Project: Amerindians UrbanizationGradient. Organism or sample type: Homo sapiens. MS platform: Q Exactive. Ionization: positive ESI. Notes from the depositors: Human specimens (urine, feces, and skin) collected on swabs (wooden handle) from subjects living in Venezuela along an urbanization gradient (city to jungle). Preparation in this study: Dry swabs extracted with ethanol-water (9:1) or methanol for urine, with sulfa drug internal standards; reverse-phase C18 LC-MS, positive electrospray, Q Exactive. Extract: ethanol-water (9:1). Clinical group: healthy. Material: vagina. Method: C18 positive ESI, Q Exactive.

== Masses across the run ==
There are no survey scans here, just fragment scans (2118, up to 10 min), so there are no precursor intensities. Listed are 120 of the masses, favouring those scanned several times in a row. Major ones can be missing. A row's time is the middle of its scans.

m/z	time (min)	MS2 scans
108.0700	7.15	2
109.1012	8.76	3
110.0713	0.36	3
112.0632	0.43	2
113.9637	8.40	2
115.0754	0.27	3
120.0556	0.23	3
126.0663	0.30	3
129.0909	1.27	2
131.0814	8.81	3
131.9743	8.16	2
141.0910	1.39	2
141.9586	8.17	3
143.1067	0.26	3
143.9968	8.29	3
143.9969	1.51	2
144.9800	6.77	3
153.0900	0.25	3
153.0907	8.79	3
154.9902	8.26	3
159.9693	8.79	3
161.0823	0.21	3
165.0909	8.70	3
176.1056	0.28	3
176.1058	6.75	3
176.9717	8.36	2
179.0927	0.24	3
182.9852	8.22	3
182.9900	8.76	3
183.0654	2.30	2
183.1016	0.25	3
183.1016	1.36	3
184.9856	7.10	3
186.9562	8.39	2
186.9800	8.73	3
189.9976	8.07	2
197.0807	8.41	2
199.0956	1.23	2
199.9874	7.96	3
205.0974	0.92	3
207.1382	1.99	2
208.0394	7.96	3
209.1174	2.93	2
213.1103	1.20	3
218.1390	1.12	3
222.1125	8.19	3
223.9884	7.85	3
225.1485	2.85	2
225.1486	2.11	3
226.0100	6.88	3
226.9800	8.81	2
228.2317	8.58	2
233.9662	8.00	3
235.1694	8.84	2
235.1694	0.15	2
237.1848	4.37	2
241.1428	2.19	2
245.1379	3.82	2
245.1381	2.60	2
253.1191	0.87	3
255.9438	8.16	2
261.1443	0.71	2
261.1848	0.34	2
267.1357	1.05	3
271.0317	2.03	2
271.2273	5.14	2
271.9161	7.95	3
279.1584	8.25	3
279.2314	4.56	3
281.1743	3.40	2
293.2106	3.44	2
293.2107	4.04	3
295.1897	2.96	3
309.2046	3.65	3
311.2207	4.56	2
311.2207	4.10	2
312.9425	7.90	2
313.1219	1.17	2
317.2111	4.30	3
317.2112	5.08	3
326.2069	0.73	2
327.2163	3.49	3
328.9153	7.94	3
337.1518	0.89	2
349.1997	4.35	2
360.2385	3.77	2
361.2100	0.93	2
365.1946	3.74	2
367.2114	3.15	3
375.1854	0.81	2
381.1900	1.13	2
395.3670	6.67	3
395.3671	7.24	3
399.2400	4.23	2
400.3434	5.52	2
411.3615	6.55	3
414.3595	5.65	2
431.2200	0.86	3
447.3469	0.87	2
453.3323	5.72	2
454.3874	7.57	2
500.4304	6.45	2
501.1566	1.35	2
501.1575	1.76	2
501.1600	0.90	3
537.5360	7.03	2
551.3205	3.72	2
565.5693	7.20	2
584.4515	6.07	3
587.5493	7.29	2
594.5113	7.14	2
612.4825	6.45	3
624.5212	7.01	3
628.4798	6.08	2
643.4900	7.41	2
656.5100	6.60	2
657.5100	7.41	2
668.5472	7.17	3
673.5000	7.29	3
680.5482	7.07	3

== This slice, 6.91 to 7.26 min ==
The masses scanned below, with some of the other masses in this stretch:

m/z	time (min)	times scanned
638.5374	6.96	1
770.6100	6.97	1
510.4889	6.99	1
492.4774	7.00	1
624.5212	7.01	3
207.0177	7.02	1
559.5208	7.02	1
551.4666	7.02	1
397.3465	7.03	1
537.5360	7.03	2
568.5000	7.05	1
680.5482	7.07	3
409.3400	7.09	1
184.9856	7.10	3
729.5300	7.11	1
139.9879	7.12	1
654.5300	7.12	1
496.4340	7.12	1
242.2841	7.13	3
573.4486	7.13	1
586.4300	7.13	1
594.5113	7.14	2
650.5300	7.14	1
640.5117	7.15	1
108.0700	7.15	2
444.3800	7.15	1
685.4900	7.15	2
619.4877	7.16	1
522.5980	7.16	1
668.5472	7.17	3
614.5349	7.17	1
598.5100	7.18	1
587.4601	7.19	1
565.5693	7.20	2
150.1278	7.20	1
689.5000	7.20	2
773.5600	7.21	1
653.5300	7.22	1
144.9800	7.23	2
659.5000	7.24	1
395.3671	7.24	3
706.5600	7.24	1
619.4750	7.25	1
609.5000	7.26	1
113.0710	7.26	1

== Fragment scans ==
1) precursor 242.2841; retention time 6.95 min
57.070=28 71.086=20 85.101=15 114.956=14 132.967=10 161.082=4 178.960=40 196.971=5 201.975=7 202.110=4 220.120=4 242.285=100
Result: Composition C16H36N+; not identified further.

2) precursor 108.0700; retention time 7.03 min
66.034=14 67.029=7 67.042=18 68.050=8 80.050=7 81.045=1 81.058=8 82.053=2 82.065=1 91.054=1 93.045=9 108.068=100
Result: Low-mass fragments fit 93.045 C5H5N2+, 81.045 C4H5N2+, 80.050 C5H6N+, 68.050 C4H6N+, 67.029 C3H3N2+, 66.034 C4H4N+.

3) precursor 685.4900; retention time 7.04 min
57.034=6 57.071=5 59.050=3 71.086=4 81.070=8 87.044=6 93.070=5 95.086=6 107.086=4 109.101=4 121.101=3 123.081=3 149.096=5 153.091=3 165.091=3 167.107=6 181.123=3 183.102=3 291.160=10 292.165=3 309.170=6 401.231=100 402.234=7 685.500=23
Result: Low-mass fragments fit 95.086 C7H11+, 87.044 C4H7O2+, 81.070 C6H9+, 57.034 C3H5O+.

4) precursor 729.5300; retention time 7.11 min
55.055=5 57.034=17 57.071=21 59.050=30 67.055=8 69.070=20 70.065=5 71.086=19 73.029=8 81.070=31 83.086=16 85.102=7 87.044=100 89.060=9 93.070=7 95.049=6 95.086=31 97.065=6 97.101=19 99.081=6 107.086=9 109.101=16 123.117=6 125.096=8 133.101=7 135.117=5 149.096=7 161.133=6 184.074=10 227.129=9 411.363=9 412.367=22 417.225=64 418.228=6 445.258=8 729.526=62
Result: Candidate ion formulas, none certain: C44H73O8+ 0.66. If right, neutral C44H72O8, [M+H]+. Under C44H73O8+: fragments: 445.258 C26H37O6+, 417.225 C24H33O6+, 411.363 C29H47O+, 227.129 C12H19O4+, 161.133 C12H17+, 149.096 C10H13O+, 135.117 C10H15+, 125.096 C8H13O+, 123.117 C9H15+, 109.101 C8H13+, 107.086 C8H11+, 99.081 C6H11O+, 97.101 C7H13+, 97.065 C6H9O+, 95.086 C7H11+, 95.049 C6H7O+, 93.070 C7H9+, 87.044 C4H7O2+, 85.102 C6H13+, 83.086 C6H11+, 81.070 C6H9+, 73.029 C3H5O2+, 71.086 C5H11+, 69.070 C5H9+, 67.055 C5H7+, 59.050 C3H7O+, 57.071 C4H9+, 57.034 C3H5O+, 55.055 C4H7+.

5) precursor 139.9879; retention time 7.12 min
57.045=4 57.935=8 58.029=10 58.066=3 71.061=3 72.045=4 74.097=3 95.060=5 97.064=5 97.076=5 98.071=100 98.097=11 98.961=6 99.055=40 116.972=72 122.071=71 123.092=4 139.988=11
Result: Reads as inorganic or metal-containing ion. This scan alone may not settle the call.

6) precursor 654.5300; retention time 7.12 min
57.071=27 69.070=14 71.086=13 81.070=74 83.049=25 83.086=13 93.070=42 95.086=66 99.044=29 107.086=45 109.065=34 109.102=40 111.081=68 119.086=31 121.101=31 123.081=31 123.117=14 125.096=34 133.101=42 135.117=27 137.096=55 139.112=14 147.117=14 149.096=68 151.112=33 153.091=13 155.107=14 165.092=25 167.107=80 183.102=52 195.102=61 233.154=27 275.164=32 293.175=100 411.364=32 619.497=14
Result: Ion C38H72NO7+, likely [M+NH4]+ of C38H68O7; structure open.
Peak assignments:
57.071: C4H9+
69.070: C5H9+
71.086: C5H11+
81.070: C6H9+
83.049: C5H7O+
83.086: C6H11+
93.070: C7H9+
95.086: C7H11+
99.044: C5H7O2+
107.086: C8H11+
109.065: C7H9O+
109.102: C8H13+
111.081: C7H11O+
119.086: C9H11+
123.081: C8H11O+
123.117: C9H15+
125.096: C8H13O+
135.117: C10H15+
137.096: C9H13O+
139.112: C9H15O+
147.117: C11H15+
149.096: C10H13O+
151.112: C10H15O+
153.091: C9H13O2+
155.107: C9H15O2+
165.092: C10H13O2+
167.107: C10H15O2+
183.102: C10H15O3+
195.102: C11H15O3+
233.154: C15H21O2+
275.164: C17H23O3+
293.175: C17H25O4+
619.497: C38H67O6+ loss of H2O + NH3

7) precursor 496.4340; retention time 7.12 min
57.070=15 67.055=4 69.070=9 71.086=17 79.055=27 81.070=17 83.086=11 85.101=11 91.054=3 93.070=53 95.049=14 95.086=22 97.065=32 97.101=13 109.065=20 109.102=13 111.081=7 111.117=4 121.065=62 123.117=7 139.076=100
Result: Candidate ion formulas, none certain: C30H58NO4+ 0.57. Under C30H58NO4+: assigned ions: 139.076 C8H11O2+, 123.117 C9H15+, 121.065 C8H9O+, 111.081 C7H11O+, 109.102 C8H13+, 109.065 C7H9O+, 97.101 C7H13+, 97.065 C6H9O+, 95.086 C7H11+, 95.049 C6H7O+, 93.070 C7H9+, 85.101 C6H13+, 83.086 C6H11+, 81.070 C6H9+, 79.055 C6H7+, 71.086 C5H11+, 69.070 C5H9+, 67.055 C5H7+, 57.070 C4H9+.

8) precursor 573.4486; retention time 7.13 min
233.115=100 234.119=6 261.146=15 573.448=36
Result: Best ion formula, uncertain: C34H62NaO5+. Another ion of the same compound would help confirm this.
Peak assignments:
233.115: C12H18NaO3+
261.146: C14H22NaO3+
573.448: C34H62NaO5+ (precursor)

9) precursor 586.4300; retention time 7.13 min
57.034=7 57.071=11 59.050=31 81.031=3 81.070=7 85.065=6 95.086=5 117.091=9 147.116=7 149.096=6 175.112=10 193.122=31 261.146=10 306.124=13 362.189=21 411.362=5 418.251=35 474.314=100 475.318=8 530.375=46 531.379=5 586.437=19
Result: Low-mass fragments fit 147.116 C11H15+, 95.086 C7H11+, 85.065 C5H9O+, 81.070 C6H9+, 59.050 C3H7O+, 57.071 C4H9+, 57.034 C3H5O+.

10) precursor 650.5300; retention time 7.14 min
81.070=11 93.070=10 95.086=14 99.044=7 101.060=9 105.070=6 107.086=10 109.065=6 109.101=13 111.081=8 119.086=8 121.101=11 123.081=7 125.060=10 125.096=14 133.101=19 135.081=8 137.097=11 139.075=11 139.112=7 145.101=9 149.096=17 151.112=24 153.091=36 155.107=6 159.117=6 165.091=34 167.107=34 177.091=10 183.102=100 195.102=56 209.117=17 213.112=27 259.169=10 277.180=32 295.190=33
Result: Low-mass fragments fit 159.117 C12H15+, 155.107 C9H15O2+, 145.101 C11H13+, 139.112 C9H15O+, 137.097 C9H13O+, 119.086 C9H11+, 109.101 C8H13+, 107.086 C8H11+, 105.070 C8H9+, 95.086 C7H11+, 93.070 C7H9+, 81.070 C6H9+. Candidate ion formulas, none certain: C34H72N3O8+ 0.16.

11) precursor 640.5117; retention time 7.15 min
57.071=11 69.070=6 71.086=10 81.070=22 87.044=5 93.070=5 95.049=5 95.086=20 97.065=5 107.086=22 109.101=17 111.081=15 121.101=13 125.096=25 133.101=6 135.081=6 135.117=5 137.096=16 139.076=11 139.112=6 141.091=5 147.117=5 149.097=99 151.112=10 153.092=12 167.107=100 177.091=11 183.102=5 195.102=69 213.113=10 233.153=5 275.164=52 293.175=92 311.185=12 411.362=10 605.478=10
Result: Best ion formula, uncertain: C37H70NO7+. Another ion of the same compound would help confirm this.
Peak assignments:
57.071: C4H9+
69.070: C5H9+
71.086: C5H11+
81.070: C6H9+
87.044: C4H7O2+
93.070: C7H9+
95.049: C6H7O+
95.086: C7H11+
97.065: C6H9O+
107.086: C8H11+
109.101: C8H13+
111.081: C7H11O+
125.096: C8H13O+
135.081: C9H11O+
135.117: C10H15+
137.096: C9H13O+
139.076: C8H11O2+
139.112: C9H15O+
141.091: C8H13O2+
147.117: C11H15+
149.097: C10H13O+
151.112: C10H15O+
153.092: C9H13O2+
167.107: C10H15O2+
177.091: C11H13O2+
183.102: C10H15O3+
195.102: C11H15O3+
213.113: C11H17O4+
233.153: C15H21O2+
275.164: C17H23O3+
293.175: C17H25O4+
311.185: C17H27O5+
605.478: C37H65O6+ loss of H2O + NH3

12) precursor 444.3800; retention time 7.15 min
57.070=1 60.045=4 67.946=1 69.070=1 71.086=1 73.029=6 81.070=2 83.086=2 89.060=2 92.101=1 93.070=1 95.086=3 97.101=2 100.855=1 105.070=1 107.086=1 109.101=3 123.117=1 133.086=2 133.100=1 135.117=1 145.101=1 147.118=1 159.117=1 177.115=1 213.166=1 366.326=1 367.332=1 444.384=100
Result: Low-mass fragments fit 159.117 C12H15+, 147.118 C11H15+, 145.101 C11H13+, 135.117 C10H15+, 123.117 C9H15+, 109.101 C8H13+, 107.086 C8H11+, 105.070 C8H9+, 97.101 C7H13+, 95.086 C7H11+, 93.070 C7H9+, 89.060 C4H9O2+, 83.086 C6H11+, 81.070 C6H9+, 73.029 C3H5O2+, 71.086 C5H11+, 69.070 C5H9+, 60.045 C2H6NO+, 57.070 C4H9+.

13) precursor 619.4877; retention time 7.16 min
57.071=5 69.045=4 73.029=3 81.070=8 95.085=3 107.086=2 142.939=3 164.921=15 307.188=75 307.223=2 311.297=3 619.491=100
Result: Low-mass fragments fit 81.070 C6H9+, 69.045 C3H5N2+, 57.071 C4H9+.

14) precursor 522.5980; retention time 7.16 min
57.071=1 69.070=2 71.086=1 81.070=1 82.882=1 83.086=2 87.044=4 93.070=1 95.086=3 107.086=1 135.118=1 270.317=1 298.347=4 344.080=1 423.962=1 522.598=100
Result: Best ion formula, uncertain: C36H76N+.

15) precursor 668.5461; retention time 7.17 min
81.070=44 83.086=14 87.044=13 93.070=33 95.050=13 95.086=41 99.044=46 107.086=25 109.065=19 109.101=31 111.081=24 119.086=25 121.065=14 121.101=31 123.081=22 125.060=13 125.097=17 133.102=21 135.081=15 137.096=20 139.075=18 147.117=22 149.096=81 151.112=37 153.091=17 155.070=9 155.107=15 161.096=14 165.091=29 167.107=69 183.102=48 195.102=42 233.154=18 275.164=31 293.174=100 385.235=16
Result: Candidate ion formulas, none certain: C39H74NO7+ 0.71. Under C39H74NO7+: fragments: 293.174 C17H25O4+, 275.164 C17H23O3+, 233.154 C15H21O2+, 195.102 C11H15O3+, 183.102 C10H15O3+, 167.107 C10H15O2+, 165.091 C10H13O2+, 161.096 C11H13O+, 155.107 C9H15O2+, 155.070 C8H11O3+, 153.091 C9H13O2+, 151.112 C10H15O+, 149.096 C10H13O+, 147.117 C11H15+, 139.075 C8H11O2+, 137.096 C9H13O+, 135.081 C9H11O+, 125.097 C8H13O+, 125.060 C7H9O2+, 123.081 C8H11O+, 121.065 C8H9O+, 119.086 C9H11+, 111.081 C7H11O+, 109.101 C8H13+, 109.065 C7H9O+, 107.086 C8H11+, 99.044 C5H7O2+, 95.086 C7H11+, 95.050 C6H7O+, 93.070 C7H9+, 87.044 C4H7O2+, 83.086 C6H11+, 81.070 C6H9+.

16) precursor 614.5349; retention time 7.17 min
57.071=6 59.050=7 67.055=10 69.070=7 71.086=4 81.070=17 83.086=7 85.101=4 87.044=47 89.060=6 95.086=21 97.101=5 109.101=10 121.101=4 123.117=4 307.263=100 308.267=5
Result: Best ion formula, uncertain: C36H72NO6+.
Peak assignments:
57.071: C4H9+
59.050: C3H7O+
67.055: C5H7+
69.070: C5H9+
71.086: C5H11+
81.070: C6H9+
83.086: C6H11+
87.044: C4H7O2+
95.086: C7H11+
97.101: C7H13+
109.101: C8H13+
123.117: C9H15+
307.263: C20H35O2+

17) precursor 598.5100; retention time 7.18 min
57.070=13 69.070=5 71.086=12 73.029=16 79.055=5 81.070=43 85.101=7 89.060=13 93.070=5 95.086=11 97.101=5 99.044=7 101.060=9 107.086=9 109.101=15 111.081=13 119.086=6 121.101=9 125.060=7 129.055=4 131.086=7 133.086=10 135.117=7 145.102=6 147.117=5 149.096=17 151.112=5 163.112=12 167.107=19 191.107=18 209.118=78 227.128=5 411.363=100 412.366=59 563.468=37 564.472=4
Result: Low-mass fragments fit 151.112 C10H15O+, 149.096 C10H13O+, 145.102 C11H13+, 135.117 C10H15+, 131.086 C10H11+, 119.086 C9H11+, 111.081 C7H11O+, 109.101 C8H13+, 107.086 C8H11+, 101.060 C5H9O2+, 95.086 C7H11+, 89.060 C4H9O2+, 85.101 C6H13+, 81.070 C6H9+, 73.029 C3H5O2+, 71.086 C5H11+, 57.070 C4H9+.

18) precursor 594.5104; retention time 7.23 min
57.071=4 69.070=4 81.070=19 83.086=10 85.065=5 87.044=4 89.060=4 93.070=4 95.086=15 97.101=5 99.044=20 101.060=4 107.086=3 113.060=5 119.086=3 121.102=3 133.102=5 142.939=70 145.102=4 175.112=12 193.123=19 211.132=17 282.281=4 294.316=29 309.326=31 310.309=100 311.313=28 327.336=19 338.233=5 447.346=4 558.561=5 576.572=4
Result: Low-mass fragments fit 95.086 C7H11+, 85.065 C5H9O+, 83.086 C6H11+, 81.070 C6H9+.

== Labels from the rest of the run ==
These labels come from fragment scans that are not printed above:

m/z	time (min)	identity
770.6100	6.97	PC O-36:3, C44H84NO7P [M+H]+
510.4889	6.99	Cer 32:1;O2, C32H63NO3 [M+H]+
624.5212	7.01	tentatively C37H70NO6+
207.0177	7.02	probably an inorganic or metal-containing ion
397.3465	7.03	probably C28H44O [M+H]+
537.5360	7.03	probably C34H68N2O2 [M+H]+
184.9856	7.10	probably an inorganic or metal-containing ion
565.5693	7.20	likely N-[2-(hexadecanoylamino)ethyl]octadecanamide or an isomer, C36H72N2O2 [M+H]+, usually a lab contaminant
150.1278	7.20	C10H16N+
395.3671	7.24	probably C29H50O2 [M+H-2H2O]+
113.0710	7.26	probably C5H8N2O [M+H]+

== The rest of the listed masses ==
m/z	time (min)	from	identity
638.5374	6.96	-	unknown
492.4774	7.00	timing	probably [M+H-H2O]+ of the molecule that gives 510.4889 (Cer 32:1;O2)
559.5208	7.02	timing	probably [M+Na]+ of the molecule that gives 537.5360 (C34H68N2O2)
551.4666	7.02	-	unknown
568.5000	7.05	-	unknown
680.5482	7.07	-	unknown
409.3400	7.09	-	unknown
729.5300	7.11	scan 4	unknown
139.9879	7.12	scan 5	probably an inorganic or metal-containing ion
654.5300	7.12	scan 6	probably C38H68O7 [M+NH4]+
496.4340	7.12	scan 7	unknown
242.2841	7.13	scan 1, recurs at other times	probably C16H36N+ (perhaps background, or a peak's tail)
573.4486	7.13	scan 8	tentatively C34H62NaO5+
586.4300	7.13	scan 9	unknown
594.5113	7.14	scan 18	unknown
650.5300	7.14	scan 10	unknown
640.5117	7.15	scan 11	tentatively C37H70NO7+
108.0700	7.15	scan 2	unknown
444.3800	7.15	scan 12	unknown
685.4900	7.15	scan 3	unknown
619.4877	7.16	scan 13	unknown
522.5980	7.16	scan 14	tentatively C36H76N+
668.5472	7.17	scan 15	unknown
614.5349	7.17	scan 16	tentatively C36H72NO6+
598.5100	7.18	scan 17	unknown
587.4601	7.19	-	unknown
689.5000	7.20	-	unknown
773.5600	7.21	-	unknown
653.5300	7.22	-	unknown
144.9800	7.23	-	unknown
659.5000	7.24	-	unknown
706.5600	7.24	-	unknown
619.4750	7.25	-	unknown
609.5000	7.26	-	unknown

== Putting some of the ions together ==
- At 6.99 min, 2 masses probably come from one molecule, Cer 32:1;O2 (C32H63NO3): 510.4889 [M+H]+ and 492.4774 [M+H-H2O]+.
- At 7.03 min, 2 masses probably come from one molecule, C34H68N2O2: 537.5360 [M+H]+ and 559.5208 [M+Na]+.